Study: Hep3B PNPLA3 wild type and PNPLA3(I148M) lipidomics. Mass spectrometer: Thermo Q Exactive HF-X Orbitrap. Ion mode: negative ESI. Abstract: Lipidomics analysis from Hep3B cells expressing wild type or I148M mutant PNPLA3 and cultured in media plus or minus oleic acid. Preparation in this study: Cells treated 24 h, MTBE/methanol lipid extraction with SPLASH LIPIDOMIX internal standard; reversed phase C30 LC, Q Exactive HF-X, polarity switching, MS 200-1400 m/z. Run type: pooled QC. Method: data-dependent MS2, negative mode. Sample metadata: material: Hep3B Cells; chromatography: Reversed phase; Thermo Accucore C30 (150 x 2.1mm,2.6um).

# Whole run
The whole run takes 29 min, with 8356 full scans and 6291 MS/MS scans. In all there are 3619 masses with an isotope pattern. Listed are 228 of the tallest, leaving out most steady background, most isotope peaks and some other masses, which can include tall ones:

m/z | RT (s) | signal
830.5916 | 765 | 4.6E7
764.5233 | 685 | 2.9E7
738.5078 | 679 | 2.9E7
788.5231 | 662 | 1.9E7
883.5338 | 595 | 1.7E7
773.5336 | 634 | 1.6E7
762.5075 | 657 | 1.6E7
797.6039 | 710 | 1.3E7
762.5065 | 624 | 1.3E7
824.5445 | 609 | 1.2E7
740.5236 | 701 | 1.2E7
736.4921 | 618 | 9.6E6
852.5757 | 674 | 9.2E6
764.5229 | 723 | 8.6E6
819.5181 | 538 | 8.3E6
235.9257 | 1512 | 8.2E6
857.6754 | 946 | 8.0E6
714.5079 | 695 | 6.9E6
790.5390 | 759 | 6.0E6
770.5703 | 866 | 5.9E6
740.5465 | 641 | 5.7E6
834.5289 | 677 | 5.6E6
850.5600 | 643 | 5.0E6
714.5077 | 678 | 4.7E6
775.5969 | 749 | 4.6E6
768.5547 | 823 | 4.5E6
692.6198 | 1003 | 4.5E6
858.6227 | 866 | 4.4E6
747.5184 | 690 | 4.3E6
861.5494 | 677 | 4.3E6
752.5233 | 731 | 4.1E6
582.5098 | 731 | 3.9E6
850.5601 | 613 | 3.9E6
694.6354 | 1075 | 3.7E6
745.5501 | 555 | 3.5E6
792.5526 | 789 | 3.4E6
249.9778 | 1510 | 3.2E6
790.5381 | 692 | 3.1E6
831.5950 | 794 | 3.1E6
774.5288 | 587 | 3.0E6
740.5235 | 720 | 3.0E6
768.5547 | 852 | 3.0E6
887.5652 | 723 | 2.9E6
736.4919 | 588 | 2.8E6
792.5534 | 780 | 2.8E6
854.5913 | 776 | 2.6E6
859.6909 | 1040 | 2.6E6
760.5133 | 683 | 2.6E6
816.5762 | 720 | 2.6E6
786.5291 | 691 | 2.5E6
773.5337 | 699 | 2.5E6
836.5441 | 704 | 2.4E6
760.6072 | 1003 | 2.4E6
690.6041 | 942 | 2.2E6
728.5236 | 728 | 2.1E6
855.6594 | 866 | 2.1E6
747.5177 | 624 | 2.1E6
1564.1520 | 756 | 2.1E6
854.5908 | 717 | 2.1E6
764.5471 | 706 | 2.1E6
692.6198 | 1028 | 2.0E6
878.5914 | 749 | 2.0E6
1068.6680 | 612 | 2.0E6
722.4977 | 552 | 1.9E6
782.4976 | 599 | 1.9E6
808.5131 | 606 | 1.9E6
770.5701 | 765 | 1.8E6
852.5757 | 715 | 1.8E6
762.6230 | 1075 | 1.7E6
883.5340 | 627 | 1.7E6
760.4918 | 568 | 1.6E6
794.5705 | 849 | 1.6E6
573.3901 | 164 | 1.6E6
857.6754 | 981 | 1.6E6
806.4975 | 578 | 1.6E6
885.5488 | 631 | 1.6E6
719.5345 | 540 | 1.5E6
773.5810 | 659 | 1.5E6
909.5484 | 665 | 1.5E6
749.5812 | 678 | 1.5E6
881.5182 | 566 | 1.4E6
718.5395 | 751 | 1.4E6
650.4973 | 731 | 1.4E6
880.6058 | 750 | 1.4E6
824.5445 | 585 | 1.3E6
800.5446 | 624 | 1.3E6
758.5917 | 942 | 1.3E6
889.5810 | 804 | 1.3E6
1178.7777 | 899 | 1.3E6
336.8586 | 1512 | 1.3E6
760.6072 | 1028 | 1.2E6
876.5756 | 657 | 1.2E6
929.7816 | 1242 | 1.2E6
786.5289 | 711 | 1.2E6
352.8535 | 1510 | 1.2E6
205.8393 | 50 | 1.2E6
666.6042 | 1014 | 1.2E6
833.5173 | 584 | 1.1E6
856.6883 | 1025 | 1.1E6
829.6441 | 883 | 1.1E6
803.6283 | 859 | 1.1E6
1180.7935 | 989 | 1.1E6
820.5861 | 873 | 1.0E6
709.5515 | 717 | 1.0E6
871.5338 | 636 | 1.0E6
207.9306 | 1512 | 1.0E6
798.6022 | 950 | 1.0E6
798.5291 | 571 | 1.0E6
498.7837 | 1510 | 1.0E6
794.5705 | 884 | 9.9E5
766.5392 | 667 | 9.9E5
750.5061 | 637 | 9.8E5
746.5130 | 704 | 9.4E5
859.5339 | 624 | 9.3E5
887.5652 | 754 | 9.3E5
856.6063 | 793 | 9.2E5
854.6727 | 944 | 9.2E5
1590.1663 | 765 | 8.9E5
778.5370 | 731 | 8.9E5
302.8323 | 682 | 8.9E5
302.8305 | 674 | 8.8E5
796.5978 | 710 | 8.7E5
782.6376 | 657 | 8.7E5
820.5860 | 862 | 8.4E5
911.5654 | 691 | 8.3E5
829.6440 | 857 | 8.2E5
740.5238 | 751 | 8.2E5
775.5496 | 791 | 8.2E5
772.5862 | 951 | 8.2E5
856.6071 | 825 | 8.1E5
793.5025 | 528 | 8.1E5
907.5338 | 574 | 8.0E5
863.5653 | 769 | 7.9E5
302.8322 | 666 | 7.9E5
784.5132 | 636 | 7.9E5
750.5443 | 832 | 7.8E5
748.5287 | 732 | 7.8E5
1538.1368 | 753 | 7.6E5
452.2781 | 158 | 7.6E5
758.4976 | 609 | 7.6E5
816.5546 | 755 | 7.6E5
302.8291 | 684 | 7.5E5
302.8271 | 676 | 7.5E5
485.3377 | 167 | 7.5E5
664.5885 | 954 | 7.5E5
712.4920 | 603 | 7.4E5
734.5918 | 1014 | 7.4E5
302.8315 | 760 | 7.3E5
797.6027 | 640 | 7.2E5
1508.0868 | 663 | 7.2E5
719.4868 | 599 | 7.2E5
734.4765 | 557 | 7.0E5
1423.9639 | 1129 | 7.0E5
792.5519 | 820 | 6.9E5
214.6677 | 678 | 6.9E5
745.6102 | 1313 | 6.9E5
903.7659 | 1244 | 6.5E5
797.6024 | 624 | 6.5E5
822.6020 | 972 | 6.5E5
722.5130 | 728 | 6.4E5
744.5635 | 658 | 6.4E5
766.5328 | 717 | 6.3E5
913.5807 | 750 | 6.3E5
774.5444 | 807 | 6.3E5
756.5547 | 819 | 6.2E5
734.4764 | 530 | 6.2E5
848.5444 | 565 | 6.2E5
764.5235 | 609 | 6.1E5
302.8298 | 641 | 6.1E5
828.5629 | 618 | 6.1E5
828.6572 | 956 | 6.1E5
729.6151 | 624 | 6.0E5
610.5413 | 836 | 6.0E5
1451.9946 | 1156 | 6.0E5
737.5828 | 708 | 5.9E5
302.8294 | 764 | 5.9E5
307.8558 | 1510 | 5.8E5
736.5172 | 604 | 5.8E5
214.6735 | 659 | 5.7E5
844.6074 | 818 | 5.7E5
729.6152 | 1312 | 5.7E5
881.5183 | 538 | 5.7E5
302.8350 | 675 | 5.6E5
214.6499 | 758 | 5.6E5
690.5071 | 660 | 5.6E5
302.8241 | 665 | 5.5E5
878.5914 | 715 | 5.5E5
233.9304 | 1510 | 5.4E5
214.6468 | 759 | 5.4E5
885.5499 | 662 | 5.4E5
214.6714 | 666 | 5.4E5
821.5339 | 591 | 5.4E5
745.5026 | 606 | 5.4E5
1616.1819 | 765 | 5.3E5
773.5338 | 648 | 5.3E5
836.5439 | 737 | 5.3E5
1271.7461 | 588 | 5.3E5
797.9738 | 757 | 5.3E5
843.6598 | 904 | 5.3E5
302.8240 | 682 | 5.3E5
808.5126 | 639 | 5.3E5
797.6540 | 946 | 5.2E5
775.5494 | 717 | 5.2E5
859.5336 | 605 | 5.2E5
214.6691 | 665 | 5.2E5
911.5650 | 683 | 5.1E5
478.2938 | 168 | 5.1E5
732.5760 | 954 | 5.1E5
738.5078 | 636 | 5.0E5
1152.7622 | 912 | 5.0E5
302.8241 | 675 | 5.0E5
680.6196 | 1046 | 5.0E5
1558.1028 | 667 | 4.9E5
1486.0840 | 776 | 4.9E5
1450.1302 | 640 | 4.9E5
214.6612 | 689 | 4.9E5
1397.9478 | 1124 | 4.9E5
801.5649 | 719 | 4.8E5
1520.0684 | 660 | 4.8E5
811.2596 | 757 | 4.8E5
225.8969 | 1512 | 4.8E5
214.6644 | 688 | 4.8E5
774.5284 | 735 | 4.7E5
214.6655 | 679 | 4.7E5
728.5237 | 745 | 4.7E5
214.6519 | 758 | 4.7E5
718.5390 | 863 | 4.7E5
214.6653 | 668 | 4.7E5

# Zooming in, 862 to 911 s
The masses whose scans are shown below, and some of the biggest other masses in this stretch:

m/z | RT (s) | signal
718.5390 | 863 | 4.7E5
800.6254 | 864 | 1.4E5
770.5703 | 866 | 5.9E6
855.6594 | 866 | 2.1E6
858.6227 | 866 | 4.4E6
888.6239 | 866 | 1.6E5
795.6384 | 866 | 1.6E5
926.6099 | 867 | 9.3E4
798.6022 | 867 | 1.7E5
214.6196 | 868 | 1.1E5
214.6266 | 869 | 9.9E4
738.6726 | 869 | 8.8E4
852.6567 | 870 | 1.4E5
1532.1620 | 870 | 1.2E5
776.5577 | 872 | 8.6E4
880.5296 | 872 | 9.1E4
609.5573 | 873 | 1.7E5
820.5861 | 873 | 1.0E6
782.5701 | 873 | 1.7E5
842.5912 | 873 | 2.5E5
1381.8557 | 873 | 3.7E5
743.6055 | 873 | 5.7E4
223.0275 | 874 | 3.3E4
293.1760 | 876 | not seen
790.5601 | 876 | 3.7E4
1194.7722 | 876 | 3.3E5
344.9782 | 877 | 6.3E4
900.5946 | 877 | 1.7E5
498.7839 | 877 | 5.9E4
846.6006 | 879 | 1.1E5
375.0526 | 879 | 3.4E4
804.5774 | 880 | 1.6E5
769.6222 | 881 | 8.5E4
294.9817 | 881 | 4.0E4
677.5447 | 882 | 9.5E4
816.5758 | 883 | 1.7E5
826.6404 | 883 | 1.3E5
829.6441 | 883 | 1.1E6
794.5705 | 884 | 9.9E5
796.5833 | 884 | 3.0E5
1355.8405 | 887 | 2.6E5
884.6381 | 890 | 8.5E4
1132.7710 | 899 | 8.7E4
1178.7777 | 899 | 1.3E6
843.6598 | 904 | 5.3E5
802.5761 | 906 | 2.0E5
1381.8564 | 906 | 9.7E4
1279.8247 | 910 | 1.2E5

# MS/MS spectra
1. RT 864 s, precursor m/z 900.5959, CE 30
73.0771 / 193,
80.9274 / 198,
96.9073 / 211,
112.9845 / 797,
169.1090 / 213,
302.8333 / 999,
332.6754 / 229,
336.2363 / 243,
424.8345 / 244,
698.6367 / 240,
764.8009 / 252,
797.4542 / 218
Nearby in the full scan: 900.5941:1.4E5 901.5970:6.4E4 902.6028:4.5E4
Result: No annotation.

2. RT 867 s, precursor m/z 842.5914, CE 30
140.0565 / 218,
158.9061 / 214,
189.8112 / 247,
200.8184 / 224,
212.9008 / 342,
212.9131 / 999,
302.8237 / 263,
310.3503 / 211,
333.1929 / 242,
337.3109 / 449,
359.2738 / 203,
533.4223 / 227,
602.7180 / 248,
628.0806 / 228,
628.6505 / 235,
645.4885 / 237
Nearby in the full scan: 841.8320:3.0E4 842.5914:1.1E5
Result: Best ion formula, uncertain: C46H85NO10P-. Some main peaks are unassigned, so the spectrum may be mixed.

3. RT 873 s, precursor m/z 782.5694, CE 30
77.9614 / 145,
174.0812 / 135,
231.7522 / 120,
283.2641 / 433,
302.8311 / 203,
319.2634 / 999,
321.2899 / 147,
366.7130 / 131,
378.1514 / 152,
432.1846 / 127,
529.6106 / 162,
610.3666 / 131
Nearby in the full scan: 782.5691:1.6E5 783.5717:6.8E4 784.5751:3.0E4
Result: Best ion formula, uncertain: C44H81NO8P-. Another ion of the same compound would help confirm this.
Peak assignments:
  283.2641 C18H35O2-
  319.2634 C21H35O2-

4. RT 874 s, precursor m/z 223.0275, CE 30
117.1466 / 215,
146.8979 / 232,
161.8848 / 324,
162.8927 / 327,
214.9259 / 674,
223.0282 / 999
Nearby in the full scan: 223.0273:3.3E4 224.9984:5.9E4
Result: Likely inorganic or metal-containing ion.

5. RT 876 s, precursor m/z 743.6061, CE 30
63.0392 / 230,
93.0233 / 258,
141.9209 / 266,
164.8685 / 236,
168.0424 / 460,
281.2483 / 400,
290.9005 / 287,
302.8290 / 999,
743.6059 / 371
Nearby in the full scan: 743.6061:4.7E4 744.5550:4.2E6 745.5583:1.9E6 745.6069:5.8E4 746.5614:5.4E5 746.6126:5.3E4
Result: Best ion formula, uncertain: C42H84N2O6P-. A better scan would help confirm this. Some main peaks are unassigned, so the spectrum may be mixed.

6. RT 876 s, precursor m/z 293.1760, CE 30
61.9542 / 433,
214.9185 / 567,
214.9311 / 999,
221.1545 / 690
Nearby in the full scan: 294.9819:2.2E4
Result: Likely formula C17H26O4 ([M-H]-, ion C17H25O4-). Some main peaks are unassigned, so the spectrum may be mixed.

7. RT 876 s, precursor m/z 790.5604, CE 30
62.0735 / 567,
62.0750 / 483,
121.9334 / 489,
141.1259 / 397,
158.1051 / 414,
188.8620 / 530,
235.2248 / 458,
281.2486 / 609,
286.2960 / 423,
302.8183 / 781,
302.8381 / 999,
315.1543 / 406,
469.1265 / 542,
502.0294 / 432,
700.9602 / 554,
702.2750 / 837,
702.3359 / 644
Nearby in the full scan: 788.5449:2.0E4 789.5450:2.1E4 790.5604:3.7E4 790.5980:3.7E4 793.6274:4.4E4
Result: Best ion formula, uncertain: C42H81NO10P-. Some main peaks are unassigned, so the spectrum may be mixed. The spectrum may be mixed.

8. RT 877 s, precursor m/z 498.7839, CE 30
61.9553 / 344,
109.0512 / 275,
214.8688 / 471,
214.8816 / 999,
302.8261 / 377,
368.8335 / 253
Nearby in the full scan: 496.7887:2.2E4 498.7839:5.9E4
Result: Likely inorganic or metal-containing ion.

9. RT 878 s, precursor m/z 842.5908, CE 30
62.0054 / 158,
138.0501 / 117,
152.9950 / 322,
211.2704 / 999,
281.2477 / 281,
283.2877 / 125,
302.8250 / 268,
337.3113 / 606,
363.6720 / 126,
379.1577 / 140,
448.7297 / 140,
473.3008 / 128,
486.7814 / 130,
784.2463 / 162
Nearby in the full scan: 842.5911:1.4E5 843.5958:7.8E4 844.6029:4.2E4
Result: Best ion formula, uncertain: C46H85NO10P-. Some main peaks are unassigned, so the spectrum may be mixed.

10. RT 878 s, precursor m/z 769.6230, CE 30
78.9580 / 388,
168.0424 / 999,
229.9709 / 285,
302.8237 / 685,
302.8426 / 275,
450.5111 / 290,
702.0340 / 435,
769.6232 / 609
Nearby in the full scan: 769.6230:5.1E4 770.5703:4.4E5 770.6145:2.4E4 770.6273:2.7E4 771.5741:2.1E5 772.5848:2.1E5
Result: Probably SM 39:2;O2, C44H87N2O6P, as [M-H]-.

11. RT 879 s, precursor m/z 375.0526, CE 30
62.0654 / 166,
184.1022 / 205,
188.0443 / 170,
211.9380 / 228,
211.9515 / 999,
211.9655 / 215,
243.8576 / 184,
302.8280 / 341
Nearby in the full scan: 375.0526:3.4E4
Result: Likely inorganic or metal-containing ion.

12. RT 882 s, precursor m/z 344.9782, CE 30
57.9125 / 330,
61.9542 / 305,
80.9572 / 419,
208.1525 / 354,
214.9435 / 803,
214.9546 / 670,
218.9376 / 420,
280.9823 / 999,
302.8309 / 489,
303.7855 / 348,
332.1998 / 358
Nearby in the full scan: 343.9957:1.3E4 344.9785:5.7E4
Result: Likely inorganic or metal-containing ion.

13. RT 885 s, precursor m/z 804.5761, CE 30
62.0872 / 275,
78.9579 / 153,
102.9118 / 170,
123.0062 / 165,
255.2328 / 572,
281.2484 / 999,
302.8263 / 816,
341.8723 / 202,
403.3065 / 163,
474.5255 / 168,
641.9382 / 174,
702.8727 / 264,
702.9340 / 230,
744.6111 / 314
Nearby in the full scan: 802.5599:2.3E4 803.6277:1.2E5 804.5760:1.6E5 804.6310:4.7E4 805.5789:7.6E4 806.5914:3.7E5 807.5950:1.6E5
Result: Ion formula C43H83NO10P-; adduct and structure open. Some main peaks are unassigned, so the spectrum may be mixed.

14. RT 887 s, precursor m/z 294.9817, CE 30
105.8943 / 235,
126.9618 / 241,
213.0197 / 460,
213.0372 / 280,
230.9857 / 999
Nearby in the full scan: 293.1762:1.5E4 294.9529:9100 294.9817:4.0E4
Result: Likely inorganic or metal-containing ion.

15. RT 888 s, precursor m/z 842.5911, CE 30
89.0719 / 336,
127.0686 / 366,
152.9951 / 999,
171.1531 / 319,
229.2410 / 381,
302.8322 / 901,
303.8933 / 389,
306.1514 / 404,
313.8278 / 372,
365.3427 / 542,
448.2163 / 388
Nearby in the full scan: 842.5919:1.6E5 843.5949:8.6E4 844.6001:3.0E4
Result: Best ion formula, uncertain: C46H85NO10P-.

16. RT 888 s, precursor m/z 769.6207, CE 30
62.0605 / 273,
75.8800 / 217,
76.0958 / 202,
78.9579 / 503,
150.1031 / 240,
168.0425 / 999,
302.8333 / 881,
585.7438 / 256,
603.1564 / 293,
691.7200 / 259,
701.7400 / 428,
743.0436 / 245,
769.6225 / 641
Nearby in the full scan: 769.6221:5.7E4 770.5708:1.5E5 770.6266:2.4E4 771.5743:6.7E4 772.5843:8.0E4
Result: Best ion formula, uncertain: C44H86N2O6P-. A better scan would help confirm this. Some main peaks are unassigned, so the spectrum may be mixed.

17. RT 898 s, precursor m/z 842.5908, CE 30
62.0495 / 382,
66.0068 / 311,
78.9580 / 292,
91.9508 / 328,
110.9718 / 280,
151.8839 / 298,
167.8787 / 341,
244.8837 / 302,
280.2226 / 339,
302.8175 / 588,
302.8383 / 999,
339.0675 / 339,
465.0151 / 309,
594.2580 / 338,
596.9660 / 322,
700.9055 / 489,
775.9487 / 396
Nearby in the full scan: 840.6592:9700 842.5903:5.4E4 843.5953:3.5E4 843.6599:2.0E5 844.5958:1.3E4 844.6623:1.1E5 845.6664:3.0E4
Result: Best ion formula, uncertain: C46H85NO10P-. A better scan would help confirm this. Some main peaks are unassigned, so the spectrum may be mixed.

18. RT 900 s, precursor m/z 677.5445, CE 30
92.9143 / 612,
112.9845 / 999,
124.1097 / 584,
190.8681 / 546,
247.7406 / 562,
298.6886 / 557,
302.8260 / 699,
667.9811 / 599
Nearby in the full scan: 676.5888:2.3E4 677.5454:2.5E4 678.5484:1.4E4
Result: Likely inorganic or metal-containing ion.

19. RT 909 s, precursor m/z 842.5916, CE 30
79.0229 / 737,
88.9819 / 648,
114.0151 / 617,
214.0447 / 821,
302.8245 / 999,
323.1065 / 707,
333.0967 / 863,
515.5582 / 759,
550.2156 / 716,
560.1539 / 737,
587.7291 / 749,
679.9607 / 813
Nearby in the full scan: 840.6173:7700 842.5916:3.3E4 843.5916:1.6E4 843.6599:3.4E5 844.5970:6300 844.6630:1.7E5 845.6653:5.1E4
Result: Best ion formula, uncertain: C46H85NO10P-. Some main peaks are unassigned, so the spectrum may be mixed.

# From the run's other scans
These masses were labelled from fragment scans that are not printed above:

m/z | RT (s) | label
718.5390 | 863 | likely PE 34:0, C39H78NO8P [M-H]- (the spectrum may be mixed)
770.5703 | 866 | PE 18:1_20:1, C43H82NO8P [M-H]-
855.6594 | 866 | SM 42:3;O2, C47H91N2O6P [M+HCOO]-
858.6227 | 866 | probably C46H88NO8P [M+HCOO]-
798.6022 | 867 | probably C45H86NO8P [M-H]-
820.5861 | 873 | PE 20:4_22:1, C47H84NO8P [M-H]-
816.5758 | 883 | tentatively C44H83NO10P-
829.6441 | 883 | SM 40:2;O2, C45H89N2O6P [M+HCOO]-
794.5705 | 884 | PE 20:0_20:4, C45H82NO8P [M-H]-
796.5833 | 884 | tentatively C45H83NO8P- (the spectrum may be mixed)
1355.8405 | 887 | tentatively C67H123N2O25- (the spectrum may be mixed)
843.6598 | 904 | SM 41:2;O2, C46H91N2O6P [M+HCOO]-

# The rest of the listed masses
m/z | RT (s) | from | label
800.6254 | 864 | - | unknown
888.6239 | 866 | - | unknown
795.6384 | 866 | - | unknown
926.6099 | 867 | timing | probably [M+HCOO+HCOONa]- of the molecule that gives 858.6227 (C46H88NO8P)
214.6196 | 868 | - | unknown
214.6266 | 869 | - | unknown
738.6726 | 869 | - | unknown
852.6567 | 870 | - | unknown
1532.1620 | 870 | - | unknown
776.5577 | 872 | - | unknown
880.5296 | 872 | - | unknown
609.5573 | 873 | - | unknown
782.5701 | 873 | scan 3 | tentatively C44H81NO8P-
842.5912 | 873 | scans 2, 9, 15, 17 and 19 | tentatively C46H85NO10P- (the spectrum may be mixed)
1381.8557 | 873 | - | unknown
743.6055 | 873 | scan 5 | tentatively C42H84N2O6P- (the spectrum may be mixed)
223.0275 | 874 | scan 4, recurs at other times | probably an inorganic or metal-containing ion (perhaps background, or a peak's tail)
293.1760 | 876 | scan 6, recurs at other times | probably C17H26O4 [M-H]- (the spectrum may be mixed) (not in the survey scan, so doubtful) (perhaps background, or a peak's tail)
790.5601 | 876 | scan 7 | tentatively C42H81NO10P- (the spectrum may be mixed)
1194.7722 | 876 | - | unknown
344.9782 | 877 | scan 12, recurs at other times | probably an inorganic or metal-containing ion (perhaps background, or a peak's tail)
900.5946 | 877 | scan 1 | unknown
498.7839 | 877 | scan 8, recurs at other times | probably an inorganic or metal-containing ion (perhaps background, or a peak's tail)
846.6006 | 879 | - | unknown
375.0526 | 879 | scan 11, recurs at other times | probably an inorganic or metal-containing ion (perhaps background, or a peak's tail)
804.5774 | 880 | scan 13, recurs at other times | probably C43H83NO10P- (the spectrum may be mixed) (perhaps background, or a peak's tail)
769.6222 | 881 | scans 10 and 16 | likely SM 39:2;O2, C44H87N2O6P [M-H]-
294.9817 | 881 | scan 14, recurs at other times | probably an inorganic or metal-containing ion (perhaps background, or a peak's tail)
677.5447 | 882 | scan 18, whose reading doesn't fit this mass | unknown
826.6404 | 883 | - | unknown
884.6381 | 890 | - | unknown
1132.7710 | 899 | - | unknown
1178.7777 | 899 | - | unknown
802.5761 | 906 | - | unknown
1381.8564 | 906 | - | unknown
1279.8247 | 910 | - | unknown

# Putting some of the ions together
- At 866 s, 2 masses probably come from one molecule, C46H88NO8P: 858.6227 [M+HCOO]- and 926.6099 [M+HCOO+HCOONa]-.